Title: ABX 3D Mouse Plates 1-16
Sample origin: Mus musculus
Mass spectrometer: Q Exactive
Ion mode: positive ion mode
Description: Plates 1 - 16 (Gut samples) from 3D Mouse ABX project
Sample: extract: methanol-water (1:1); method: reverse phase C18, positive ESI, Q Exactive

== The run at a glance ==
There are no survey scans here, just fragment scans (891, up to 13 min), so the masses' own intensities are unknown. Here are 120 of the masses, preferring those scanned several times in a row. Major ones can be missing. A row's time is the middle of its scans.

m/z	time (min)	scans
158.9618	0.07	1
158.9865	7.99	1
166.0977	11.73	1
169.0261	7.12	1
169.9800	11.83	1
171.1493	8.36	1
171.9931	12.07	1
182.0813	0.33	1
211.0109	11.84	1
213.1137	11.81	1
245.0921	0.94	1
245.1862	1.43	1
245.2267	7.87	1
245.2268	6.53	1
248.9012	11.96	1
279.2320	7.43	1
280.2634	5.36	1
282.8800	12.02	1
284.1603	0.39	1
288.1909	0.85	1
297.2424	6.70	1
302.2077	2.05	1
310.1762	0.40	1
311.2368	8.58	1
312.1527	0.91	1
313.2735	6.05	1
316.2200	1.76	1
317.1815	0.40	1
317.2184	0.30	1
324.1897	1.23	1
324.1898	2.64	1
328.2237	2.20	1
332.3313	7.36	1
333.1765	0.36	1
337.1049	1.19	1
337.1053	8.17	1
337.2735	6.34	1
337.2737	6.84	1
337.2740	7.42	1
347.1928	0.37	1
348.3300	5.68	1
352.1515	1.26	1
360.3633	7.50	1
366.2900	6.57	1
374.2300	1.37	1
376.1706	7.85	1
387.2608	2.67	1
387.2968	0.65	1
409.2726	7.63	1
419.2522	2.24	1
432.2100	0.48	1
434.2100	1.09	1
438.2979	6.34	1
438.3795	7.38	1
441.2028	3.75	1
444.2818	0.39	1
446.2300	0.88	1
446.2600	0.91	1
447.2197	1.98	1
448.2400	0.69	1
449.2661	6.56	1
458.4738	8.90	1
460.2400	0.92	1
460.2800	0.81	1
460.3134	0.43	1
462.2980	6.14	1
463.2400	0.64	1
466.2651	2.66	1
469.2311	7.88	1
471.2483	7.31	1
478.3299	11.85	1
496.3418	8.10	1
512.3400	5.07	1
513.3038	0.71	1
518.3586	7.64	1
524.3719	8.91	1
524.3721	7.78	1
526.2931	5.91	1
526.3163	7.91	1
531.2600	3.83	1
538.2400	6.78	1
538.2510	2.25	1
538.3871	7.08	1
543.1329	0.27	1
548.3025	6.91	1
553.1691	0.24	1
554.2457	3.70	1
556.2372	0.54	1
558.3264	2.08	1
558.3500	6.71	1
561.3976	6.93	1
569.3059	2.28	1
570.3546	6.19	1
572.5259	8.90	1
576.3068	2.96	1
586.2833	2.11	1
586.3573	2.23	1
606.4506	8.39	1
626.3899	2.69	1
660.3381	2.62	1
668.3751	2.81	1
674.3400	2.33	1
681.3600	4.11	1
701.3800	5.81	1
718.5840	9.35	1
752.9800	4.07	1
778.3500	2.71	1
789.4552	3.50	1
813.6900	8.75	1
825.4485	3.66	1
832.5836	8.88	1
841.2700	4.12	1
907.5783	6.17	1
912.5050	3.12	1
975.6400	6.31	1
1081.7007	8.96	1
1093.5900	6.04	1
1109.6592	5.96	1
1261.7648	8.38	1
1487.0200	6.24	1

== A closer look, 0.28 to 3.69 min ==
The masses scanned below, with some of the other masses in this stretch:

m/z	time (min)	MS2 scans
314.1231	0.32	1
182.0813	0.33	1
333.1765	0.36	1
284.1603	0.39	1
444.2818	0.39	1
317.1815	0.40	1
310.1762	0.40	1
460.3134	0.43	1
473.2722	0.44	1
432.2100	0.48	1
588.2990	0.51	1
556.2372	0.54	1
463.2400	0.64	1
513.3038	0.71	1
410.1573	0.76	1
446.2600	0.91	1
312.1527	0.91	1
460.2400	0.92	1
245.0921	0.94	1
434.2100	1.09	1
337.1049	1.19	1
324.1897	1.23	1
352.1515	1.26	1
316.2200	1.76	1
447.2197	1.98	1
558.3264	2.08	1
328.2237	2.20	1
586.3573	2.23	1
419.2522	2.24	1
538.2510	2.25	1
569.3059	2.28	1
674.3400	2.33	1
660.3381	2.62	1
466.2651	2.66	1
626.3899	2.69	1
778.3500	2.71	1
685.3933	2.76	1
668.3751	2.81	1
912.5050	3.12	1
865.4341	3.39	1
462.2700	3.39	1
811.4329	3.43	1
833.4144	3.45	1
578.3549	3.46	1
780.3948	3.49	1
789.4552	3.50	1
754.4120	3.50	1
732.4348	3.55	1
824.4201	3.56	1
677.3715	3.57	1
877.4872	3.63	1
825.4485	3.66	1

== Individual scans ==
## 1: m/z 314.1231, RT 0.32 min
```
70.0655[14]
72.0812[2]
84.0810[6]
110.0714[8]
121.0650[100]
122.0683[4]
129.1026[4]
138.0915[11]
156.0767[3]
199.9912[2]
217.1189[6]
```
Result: Likely formula C14H19NO7 ([M+H]+, ion C14H20NO7+). (p = 0.98). Class: Organooxygen compounds.
Annotated peaks:
  138.0915 = C8H12NO+ (C6H8O6 lost)
  121.0650 = C8H9O+ (C6H11NO6 lost)
  84.0810 = C5H10N+
  70.0655 = C4H8N+
Chance of each structure for C14H19NO7 [M+H]+:
  Tyramine glucuronide, NCCc1ccc(OC2OC(C(=O)O)C(O)C(O)C2O)cc1, p=0.29
  other, p=0.71

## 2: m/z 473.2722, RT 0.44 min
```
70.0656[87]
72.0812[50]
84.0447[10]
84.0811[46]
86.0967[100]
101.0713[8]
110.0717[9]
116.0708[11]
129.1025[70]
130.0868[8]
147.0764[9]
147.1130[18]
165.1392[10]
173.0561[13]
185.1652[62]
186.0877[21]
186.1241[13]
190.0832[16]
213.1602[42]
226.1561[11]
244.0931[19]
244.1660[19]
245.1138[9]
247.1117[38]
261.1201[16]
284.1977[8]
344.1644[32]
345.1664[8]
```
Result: Ion formula probably C20H37N6O7+. (p = 0.55).
Annotated peaks:
  284.1977 = C14H26N3O3+ (C6H11N3O4 lost)
  261.1201 = C9H17N4O5+
  245.1138 = C10H17N2O5+
  244.1660 = C11H22N3O3+
  244.0931 = C9H14N3O5+
  226.1561 = C11H20N3O2+
  213.1602 = C11H21N2O2+
  190.0832 = C6H12N3O4+
  186.1241 = C8H16N3O2+
  186.0877 = C7H12N3O3+
  185.1652 = C10H21N2O+
  173.0561 = C6H9N2O4+
  165.1392 = C10H17N2+
  147.1130 = C6H15N2O2+
  147.0764 = C5H11N2O3+
  130.0868 = C6H12NO2+
  116.0708 = C5H10NO2+
  110.0717 = C5H8N3+
  101.0713 = C4H9N2O+
  86.0967 = C5H12N+
  84.0811 = C5H10N+
  84.0447 = C4H6NO+
  72.0812 = C4H10N+
  70.0656 = C4H8N+

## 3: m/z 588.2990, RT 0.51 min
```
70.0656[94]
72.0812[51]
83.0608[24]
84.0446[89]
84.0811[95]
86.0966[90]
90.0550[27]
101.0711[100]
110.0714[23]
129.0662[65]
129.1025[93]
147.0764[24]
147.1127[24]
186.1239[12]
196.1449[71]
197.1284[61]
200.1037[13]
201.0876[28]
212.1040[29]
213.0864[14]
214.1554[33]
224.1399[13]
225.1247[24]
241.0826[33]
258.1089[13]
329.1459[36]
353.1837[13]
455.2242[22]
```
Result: Likely formula C24H41N7O10 ([M+H]+, ion C24H42N7O10+). (p = 0.95). Class: Polypeptides.
Annotated peaks:
  455.2242 = C19H31N6O7+ (C5H11NO3 lost)
  258.1089 = C10H16N3O5+
  241.0826 = C10H13N2O5+
  225.1247 = C11H17N2O3+
  224.1399 = C11H18N3O2+
  214.1554 = C10H20N3O2+
  212.1040 = C9H14N3O3+
  201.0876 = C8H13N2O4+
  200.1037 = C8H14N3O3+
  197.1284 = C10H17N2O2+
  196.1449 = C10H18N3O+
  186.1239 = C8H16N3O2+
  147.1127 = C6H15N2O2+
  147.0764 = C5H11N2O3+
  129.0662 = C5H9N2O2+
  110.0714 = C5H8N3+
  101.0711 = C4H9N2O+
  90.0550 = C3H8NO2+
  86.0966 = C5H12N+
  84.0811 = C5H10N+
  84.0446 = C4H6NO+
  83.0608 = C4H7N2+
  72.0812 = C4H10N+
  70.0656 = C4H8N+

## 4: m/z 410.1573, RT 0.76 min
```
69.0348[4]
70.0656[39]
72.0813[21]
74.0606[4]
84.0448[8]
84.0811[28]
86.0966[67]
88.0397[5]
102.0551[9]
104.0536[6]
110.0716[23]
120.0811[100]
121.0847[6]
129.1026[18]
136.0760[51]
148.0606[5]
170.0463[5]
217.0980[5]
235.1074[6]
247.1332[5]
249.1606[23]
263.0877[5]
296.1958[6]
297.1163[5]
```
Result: Tentatively Phe-Asp-Glu, NC(Cc1ccccc1)C(=O)NC(CC(=O)O)C(=O)NC(CCC(=O)O)C(=O)O or a related isomer (C18H23N3O8, [M+H]+). (p = 0.52). Class: Polypeptides.
Annotated peaks:
  263.0877 = C9H15N2O7+ (C9H9NO lost)
  249.1606 = C14H21N2O2+ (C4H3NO6 lost)
  247.1332 = C15H19O3+ (C3H5N3O5 lost)
  235.1074 = C12H15N2O3+ (C6H9NO5 lost)
  217.0980 = C12H13N2O2+ (C6H11NO6 lost)
  148.0606 = C5H10NO4+
  136.0760 = C8H10NO+
  120.0811 = C8H10N+
  110.0716 = C5H8N3+
  102.0551 = C4H8NO2+
  88.0397 = C3H6NO2+
  86.0966 = C5H12N+
  84.0811 = C5H10N+
  84.0448 = C4H6NO+
  74.0606 = C3H8NO+
  72.0813 = C4H10N+
  70.0656 = C4H8N+
Chance of each structure for C18H23N3O8 [M+H]+:
  Phe-Asp-Glu, NC(Cc1ccccc1)C(=O)NC(CC(=O)O)C(=O)NC(CCC(=O)O)C(=O)O, p=0.15
  other, p=0.85

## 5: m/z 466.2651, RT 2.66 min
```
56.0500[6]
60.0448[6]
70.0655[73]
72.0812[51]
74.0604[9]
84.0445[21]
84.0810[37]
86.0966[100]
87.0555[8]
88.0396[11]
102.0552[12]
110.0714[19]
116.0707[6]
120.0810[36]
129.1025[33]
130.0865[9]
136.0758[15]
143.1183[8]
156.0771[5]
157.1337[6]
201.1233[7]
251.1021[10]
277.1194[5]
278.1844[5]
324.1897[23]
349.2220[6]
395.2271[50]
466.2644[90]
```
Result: Likely formula C20H37N5O6 ([M+Na]+, ion C20H37N5NaO6+). This ion alone may not settle the call. (p = 0.92).
Annotated peaks:
  466.2644 = C20H37N5NaO6+ precursor
  395.2271 = C17H32N4NaO5+ (C3H5NO lost)
  349.2220 = C16H30N4NaO3+ (C4H7NO3 lost)
  278.1844 = C13H25N3NaO2+ (C7H12N2O4 lost)
  201.1233 = C9H17N2O3+
  157.1337 = C8H17N2O+
  156.0771 = C6H10N3O2+
  143.1183 = C7H15N2O+
  136.0758 = C8H10NO+
  130.0865 = C6H12NO2+
  120.0810 = C8H10N+
  116.0707 = C5H10NO2+
  110.0714 = C5H8N3+
  102.0552 = C4H8NO2+
  88.0396 = C3H6NO2+
  87.0555 = C3H7N2O+
  86.0966 = C5H12N+
  84.0810 = C5H10N+
  84.0445 = C4H6NO+
  74.0604 = C3H8NO+
  72.0812 = C4H10N+
  70.0655 = C4H8N+
  60.0448 = C2H6NO+
  56.0500 = C3H6N+

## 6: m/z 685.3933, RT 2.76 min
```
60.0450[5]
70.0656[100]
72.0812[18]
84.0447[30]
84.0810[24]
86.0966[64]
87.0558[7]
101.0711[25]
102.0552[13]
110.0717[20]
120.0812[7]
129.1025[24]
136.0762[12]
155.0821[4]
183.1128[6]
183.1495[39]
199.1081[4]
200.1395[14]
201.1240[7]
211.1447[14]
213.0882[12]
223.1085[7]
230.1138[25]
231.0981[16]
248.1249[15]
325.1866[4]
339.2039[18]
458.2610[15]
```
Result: Fragments with one fitting formula: 136.0762 C8H10NO+, 120.0812 C8H10N+, 110.0717 C5H8N3+, 102.0552 C4H8NO2+, 101.0711 C4H9N2O+, 87.0558 C3H7N2O+, 86.0966 C5H12N+, 84.0810 C5H10N+, 84.0447 C4H6NO+, 72.0812 C4H10N+, 70.0656 C4H8N+. Possible markers: 110.0717 (histidine immonium), 86.0966 (leucine or isoleucine immonium), 84.0810 (lysine or pipecolate immonium). No formula scored well. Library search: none.

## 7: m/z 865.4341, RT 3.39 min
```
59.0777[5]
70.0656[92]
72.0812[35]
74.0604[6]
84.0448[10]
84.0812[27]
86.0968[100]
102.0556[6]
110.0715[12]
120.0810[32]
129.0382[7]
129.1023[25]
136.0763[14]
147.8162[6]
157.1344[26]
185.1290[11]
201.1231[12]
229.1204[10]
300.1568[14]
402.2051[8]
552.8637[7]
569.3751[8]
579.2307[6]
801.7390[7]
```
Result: Ion formula probably C39H61N8O14+. (p = 0.55).
Annotated peaks:
  579.2307 = C26H35N4O11+
  402.2051 = C22H24N7O+
  229.1204 = C11H13N6+
  201.1231 = C9H17N2O3+
  185.1290 = C9H17N2O2+
  157.1344 = C8H17N2O+
  136.0763 = C8H10NO+
  120.0810 = C8H10N+
  110.0715 = C5H8N3+
  102.0556 = C4H8NO2+
  86.0968 = C5H12N+
  84.0812 = C5H10N+
  84.0448 = C4H6NO+
  74.0604 = C3H8NO+
  72.0812 = C4H10N+
  70.0656 = C4H8N+

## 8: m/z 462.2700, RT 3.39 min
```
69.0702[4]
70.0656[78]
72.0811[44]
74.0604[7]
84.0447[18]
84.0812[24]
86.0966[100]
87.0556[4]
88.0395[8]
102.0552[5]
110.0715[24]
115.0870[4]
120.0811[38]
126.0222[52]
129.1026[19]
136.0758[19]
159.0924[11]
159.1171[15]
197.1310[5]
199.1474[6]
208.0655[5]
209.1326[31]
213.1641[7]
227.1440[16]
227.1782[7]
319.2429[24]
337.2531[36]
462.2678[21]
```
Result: Fragments with one fitting formula: 159.1171 C12H15+, 159.0924 C10H11N2+, 136.0758 C8H10NO+, 120.0811 C8H10N+, 110.0715 C5H8N3+, 88.0395 C3H6NO2+, 86.0966 C5H12N+, 84.0812 C5H10N+, 84.0447 C4H6NO+, 74.0604 C3H8NO+, 72.0811 C4H10N+, 70.0656 C4H8N+. Possible markers: 136.0758 (tyrosine immonium), 120.0811 (phenylalanine immonium), 110.0715 (histidine immonium). No formula scored well. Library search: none.

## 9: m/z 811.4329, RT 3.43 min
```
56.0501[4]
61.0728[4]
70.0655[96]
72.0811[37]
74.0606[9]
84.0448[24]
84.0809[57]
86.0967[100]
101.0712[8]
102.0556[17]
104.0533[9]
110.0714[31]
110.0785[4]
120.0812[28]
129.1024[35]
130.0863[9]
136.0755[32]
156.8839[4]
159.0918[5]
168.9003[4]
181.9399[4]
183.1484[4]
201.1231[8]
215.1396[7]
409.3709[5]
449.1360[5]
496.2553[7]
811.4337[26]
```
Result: Likely formula C38H60N8O10 ([M+Na]+, ion C38H60N8NaO10+). (p = 0.87). Class: Polypeptides. This ion alone may not settle the call.
Annotated peaks:
  811.4337 = C38H60N8NaO10+ precursor
  449.1360 = C11H22N8NaO10+
  215.1396 = C10H19N2O3+
  201.1231 = C9H17N2O3+
  159.0918 = C10H11N2+
  136.0755 = C8H10NO+
  130.0863 = C6H12NO2+
  120.0812 = C8H10N+
  110.0714 = C5H8N3+
  102.0556 = C4H8NO2+
  101.0712 = C4H9N2O+
  86.0967 = C5H12N+
  84.0809 = C5H10N+
  84.0448 = C4H6NO+
  74.0606 = C3H8NO+
  72.0811 = C4H10N+
  70.0655 = C4H8N+
  56.0501 = C3H6N+

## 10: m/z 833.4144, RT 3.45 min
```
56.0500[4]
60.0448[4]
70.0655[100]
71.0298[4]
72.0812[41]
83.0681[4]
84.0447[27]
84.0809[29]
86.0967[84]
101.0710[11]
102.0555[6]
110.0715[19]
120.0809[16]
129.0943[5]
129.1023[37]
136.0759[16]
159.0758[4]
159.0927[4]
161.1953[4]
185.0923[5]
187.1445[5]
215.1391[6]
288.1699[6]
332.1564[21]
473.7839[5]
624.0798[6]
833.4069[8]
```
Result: Elutes with scan 9, and the two masses fit one molecule, C38H60N8O10, as [M+Na]+ there and [M+2Na-H]+ here. Going by this scan only: Fragments with one fitting formula: 136.0759 C8H10NO+, 120.0809 C8H10N+, 110.0715 C5H8N3+, 102.0555 C4H8NO2+, 101.0710 C4H9N2O+, 86.0967 C5H12N+, 84.0809 C5H10N+, 84.0447 C4H6NO+, 72.0812 C4H10N+, 70.0655 C4H8N+. Possible markers: 136.0759 (tyrosine immonium), 120.0809 (phenylalanine immonium), 110.0715 (histidine immonium). No formula scored well. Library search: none.

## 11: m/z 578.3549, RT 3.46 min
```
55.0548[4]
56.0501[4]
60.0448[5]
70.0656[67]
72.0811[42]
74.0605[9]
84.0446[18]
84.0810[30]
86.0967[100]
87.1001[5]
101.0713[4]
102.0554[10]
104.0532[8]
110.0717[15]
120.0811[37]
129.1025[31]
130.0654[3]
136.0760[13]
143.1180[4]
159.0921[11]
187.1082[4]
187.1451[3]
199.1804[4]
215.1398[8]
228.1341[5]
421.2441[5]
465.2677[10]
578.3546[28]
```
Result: Likely formula C27H49N5O7 ([M+Na]+, ion C27H49N5NaO7+). (p = 0.87). Class: Polypeptides. This ion alone may not settle the call.
Annotated peaks:
  578.3546 = C27H49N5NaO7+ precursor
  465.2677 = C21H38N4NaO6+ (C6H11NO lost)
  228.1341 = C10H18N3O3+
  215.1398 = C10H19N2O3+
  159.0921 = C10H11N2+
  136.0760 = C8H10NO+
  120.0811 = C8H10N+
  110.0717 = C5H8N3+
  102.0554 = C4H8NO2+
  101.0713 = C4H9N2O+
  86.0967 = C5H12N+
  84.0810 = C5H10N+
  84.0446 = C4H6NO+
  74.0605 = C3H8NO+
  72.0811 = C4H10N+
  70.0656 = C4H8N+
  60.0448 = C2H6NO+
  56.0501 = C3H6N+

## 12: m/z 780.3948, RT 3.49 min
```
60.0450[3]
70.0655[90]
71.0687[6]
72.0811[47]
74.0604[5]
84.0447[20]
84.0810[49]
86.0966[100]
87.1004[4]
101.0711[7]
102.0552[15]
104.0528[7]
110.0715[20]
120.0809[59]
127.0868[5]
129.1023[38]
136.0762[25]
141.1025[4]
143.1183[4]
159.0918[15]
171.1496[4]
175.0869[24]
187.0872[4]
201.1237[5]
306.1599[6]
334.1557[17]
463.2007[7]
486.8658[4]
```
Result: Fragments with one fitting formula: 159.0918 C10H11N2+, 136.0762 C8H10NO+, 120.0809 C8H10N+, 110.0715 C5H8N3+, 102.0552 C4H8NO2+, 101.0711 C4H9N2O+, 86.0966 C5H12N+, 84.0810 C5H10N+, 84.0447 C4H6NO+, 74.0604 C3H8NO+, 72.0811 C4H10N+, 70.0655 C4H8N+. Possible markers: 136.0762 (tyrosine immonium), 120.0809 (phenylalanine immonium), 110.0715 (histidine immonium). No formula scored well. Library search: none.

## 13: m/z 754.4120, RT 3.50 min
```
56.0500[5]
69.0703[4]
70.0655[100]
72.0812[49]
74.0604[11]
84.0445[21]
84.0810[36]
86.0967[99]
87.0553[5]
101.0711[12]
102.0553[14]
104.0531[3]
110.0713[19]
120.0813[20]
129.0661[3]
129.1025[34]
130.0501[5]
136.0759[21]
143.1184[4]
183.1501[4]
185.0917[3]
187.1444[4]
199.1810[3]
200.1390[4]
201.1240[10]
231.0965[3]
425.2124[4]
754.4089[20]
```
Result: Likely formula C36H57N7O9 ([M+Na]+, ion C36H57N7NaO9+). This ion alone may not settle the call. (p = 0.84).
Annotated peaks:
  754.4089 = C36H57N7NaO9+ precursor
  201.1240 = C9H17N2O3+
  183.1501 = C10H19N2O+
  143.1184 = C7H15N2O+
  136.0759 = C8H10NO+
  130.0501 = C5H8NO3+
  120.0813 = C8H10N+
  110.0713 = C5H8N3+
  102.0553 = C4H8NO2+
  101.0711 = C4H9N2O+
  87.0553 = C3H7N2O+
  86.0967 = C5H12N+
  84.0810 = C5H10N+
  84.0445 = C4H6NO+
  74.0604 = C3H8NO+
  72.0812 = C4H10N+
  70.0655 = C4H8N+
  69.0703 = C5H9+
  56.0500 = C3H6N+

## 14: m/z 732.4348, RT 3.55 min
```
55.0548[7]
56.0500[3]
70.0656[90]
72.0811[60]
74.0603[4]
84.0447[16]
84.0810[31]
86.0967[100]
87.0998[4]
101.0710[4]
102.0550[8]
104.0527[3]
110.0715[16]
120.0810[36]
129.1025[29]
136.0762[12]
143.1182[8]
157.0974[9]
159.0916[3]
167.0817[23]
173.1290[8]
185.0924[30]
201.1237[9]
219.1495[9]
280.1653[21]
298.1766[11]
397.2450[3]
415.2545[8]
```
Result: Fragments with one fitting formula: 173.1290 C8H17N2O2+, 167.0817 C8H11N2O2+, 157.0974 C7H13N2O2+, 143.1182 C7H15N2O+, 136.0762 C8H10NO+, 120.0810 C8H10N+, 110.0715 C5H8N3+, 102.0550 C4H8NO2+, 86.0967 C5H12N+, 84.0810 C5H10N+, 84.0447 C4H6NO+, 72.0811 C4H10N+, 70.0656 C4H8N+, 55.0548 C4H7+. Possible markers: 120.0810 (phenylalanine immonium), 110.0715 (histidine immonium), 86.0967 (leucine or isoleucine immonium). No formula scored well. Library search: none.

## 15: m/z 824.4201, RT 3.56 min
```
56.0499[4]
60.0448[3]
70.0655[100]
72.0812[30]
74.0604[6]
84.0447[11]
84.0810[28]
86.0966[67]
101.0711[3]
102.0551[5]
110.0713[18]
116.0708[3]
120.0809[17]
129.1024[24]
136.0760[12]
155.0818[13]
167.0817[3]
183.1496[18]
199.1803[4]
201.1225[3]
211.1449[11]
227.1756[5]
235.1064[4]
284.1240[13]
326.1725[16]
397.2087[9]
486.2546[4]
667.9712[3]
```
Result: Ion formula probably C41H58N7O11+. (p = 0.69).
Annotated peaks:
  284.1240 = C12H18N3O5+
  227.1756 = C12H23N2O2+
  211.1449 = C11H19N2O2+
  183.1496 = C10H19N2O+
  155.0818 = C7H11N2O2+
  136.0760 = C8H10NO+
  120.0809 = C8H10N+
  110.0713 = C5H8N3+
  102.0551 = C4H8NO2+
  86.0966 = C5H12N+
  84.0810 = C5H10N+
  84.0447 = C4H6NO+
  74.0604 = C3H8NO+
  72.0812 = C4H10N+
  70.0655 = C4H8N+
  56.0499 = C3H6N+

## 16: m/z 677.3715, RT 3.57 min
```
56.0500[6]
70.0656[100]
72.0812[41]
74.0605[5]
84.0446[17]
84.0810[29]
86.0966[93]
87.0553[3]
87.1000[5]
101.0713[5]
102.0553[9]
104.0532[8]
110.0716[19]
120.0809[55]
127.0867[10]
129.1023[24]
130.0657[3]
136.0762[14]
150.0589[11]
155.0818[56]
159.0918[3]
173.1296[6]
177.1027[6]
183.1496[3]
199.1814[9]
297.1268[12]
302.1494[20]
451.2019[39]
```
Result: Ion formula probably C33H53N6O7S+. (p = 0.62).
Annotated peaks:
  451.2019 = C21H31N4O5S+
  199.1814 = C11H23N2O+
  177.1027 = C10H13N2O+
  173.1296 = C8H17N2O2+
  155.0818 = C7H11N2O2+
  150.0589 = C5H12NO2S+
  136.0762 = C8H10NO+
  127.0867 = C6H11N2O+
  120.0809 = C8H10N+
  110.0716 = C5H8N3+
  104.0532 = C4H10NS+
  102.0553 = C4H8NO2+
  101.0713 = C4H9N2O+
  86.0966 = C5H12N+
  84.0810 = C5H10N+
  84.0446 = C4H6NO+
  74.0605 = C3H8NO+
  72.0812 = C4H10N+
  70.0656 = C4H8N+
  56.0500 = C3H6N+

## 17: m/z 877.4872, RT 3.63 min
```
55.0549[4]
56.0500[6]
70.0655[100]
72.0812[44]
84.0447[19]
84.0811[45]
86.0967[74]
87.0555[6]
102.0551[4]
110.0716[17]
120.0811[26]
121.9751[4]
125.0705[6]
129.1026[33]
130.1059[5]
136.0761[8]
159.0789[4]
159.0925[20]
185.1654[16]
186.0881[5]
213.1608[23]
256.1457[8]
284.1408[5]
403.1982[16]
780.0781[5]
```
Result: Fragments with one fitting formula: 159.0925 C10H11N2+, 136.0761 C8H10NO+, 120.0811 C8H10N+, 110.0716 C5H8N3+, 87.0555 C3H7N2O+, 86.0967 C5H12N+, 84.0811 C5H10N+, 84.0447 C4H6NO+, 72.0812 C4H10N+, 70.0655 C4H8N+, 56.0500 C3H6N+. Possible markers: 159.0925 (tryptophan immonium), 120.0811 (phenylalanine immonium), 110.0716 (histidine immonium). No formula scored well. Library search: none.

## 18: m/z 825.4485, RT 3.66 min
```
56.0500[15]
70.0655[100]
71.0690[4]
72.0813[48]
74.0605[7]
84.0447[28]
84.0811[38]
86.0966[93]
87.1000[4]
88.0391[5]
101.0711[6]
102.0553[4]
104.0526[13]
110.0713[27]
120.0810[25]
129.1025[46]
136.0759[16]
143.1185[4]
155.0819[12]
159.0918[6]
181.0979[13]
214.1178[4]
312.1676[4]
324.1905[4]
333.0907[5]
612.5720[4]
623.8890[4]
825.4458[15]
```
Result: Ion formula probably C41H61N8O10+. This scan alone may not settle the call. (p = 0.70).
Annotated peaks:
  825.4458 = C41H61N8O10+ precursor
  312.1676 = C13H22N5O4+
  181.0979 = C9H13N2O2+
  159.0918 = C10H11N2+
  155.0819 = C7H11N2O2+
  143.1185 = C7H15N2O+
  136.0759 = C8H10NO+
  120.0810 = C8H10N+
  110.0713 = C5H8N3+
  101.0711 = C4H9N2O+
  88.0391 = C3H6NO2+
  86.0966 = C5H12N+
  84.0811 = C5H10N+
  84.0447 = C4H6NO+
  74.0605 = C3H8NO+
  72.0813 = C4H10N+
  70.0655 = C4H8N+
  56.0500 = C3H6N+

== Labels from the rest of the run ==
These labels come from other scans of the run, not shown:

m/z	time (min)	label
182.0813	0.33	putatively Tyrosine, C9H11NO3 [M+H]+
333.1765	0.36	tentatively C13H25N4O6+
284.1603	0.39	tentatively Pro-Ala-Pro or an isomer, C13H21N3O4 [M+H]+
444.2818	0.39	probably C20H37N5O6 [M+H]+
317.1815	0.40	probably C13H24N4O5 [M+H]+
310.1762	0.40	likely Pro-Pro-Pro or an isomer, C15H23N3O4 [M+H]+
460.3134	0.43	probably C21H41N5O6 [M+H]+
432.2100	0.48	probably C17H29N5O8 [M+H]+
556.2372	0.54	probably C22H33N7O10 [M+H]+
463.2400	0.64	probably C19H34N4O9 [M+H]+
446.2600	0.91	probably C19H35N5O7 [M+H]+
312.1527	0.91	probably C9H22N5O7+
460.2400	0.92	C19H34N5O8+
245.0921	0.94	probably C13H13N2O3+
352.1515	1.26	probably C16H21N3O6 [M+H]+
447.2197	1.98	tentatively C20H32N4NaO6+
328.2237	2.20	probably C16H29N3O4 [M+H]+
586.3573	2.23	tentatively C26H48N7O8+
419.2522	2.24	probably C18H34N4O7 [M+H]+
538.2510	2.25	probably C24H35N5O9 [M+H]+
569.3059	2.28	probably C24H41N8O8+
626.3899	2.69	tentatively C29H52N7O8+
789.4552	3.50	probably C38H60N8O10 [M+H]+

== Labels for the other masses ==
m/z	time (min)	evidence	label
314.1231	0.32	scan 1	probably C14H19NO7 [M+H]+
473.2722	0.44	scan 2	tentatively C20H37N6O7+
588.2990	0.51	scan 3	probably C24H41N7O10 [M+H]+
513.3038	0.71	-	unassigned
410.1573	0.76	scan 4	tentatively Phe-Asp-Glu or an isomer, C18H23N3O8 [M+H]+
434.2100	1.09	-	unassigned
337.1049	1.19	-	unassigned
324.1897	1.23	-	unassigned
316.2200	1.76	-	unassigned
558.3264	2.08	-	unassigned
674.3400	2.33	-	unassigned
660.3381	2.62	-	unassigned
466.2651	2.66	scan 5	probably C20H37N5O6 [M+Na]+
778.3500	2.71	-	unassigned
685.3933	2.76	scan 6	unassigned
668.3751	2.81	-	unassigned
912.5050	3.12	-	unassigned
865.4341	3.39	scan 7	tentatively C39H61N8O14+
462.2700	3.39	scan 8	unassigned
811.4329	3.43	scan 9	probably C38H60N8O10 [M+Na]+
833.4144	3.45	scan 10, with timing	probably [M+2Na-H]+ of the molecule that gives 811.4329 (C38H60N8O10)
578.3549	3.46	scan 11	probably C27H49N5O7 [M+Na]+
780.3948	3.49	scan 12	unassigned
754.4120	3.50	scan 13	probably C36H57N7O9 [M+Na]+
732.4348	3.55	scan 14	unassigned
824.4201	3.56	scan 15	tentatively C41H58N7O11+
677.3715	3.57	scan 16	tentatively C33H53N6O7S+
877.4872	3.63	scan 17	unassigned
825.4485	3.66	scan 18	tentatively C41H61N8O10+

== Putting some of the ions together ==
- At 3.43 min, 2 masses probably come from one molecule, C38H60N8O10: 811.4329 [M+Na]+ and 833.4144 [M+2Na-H]+.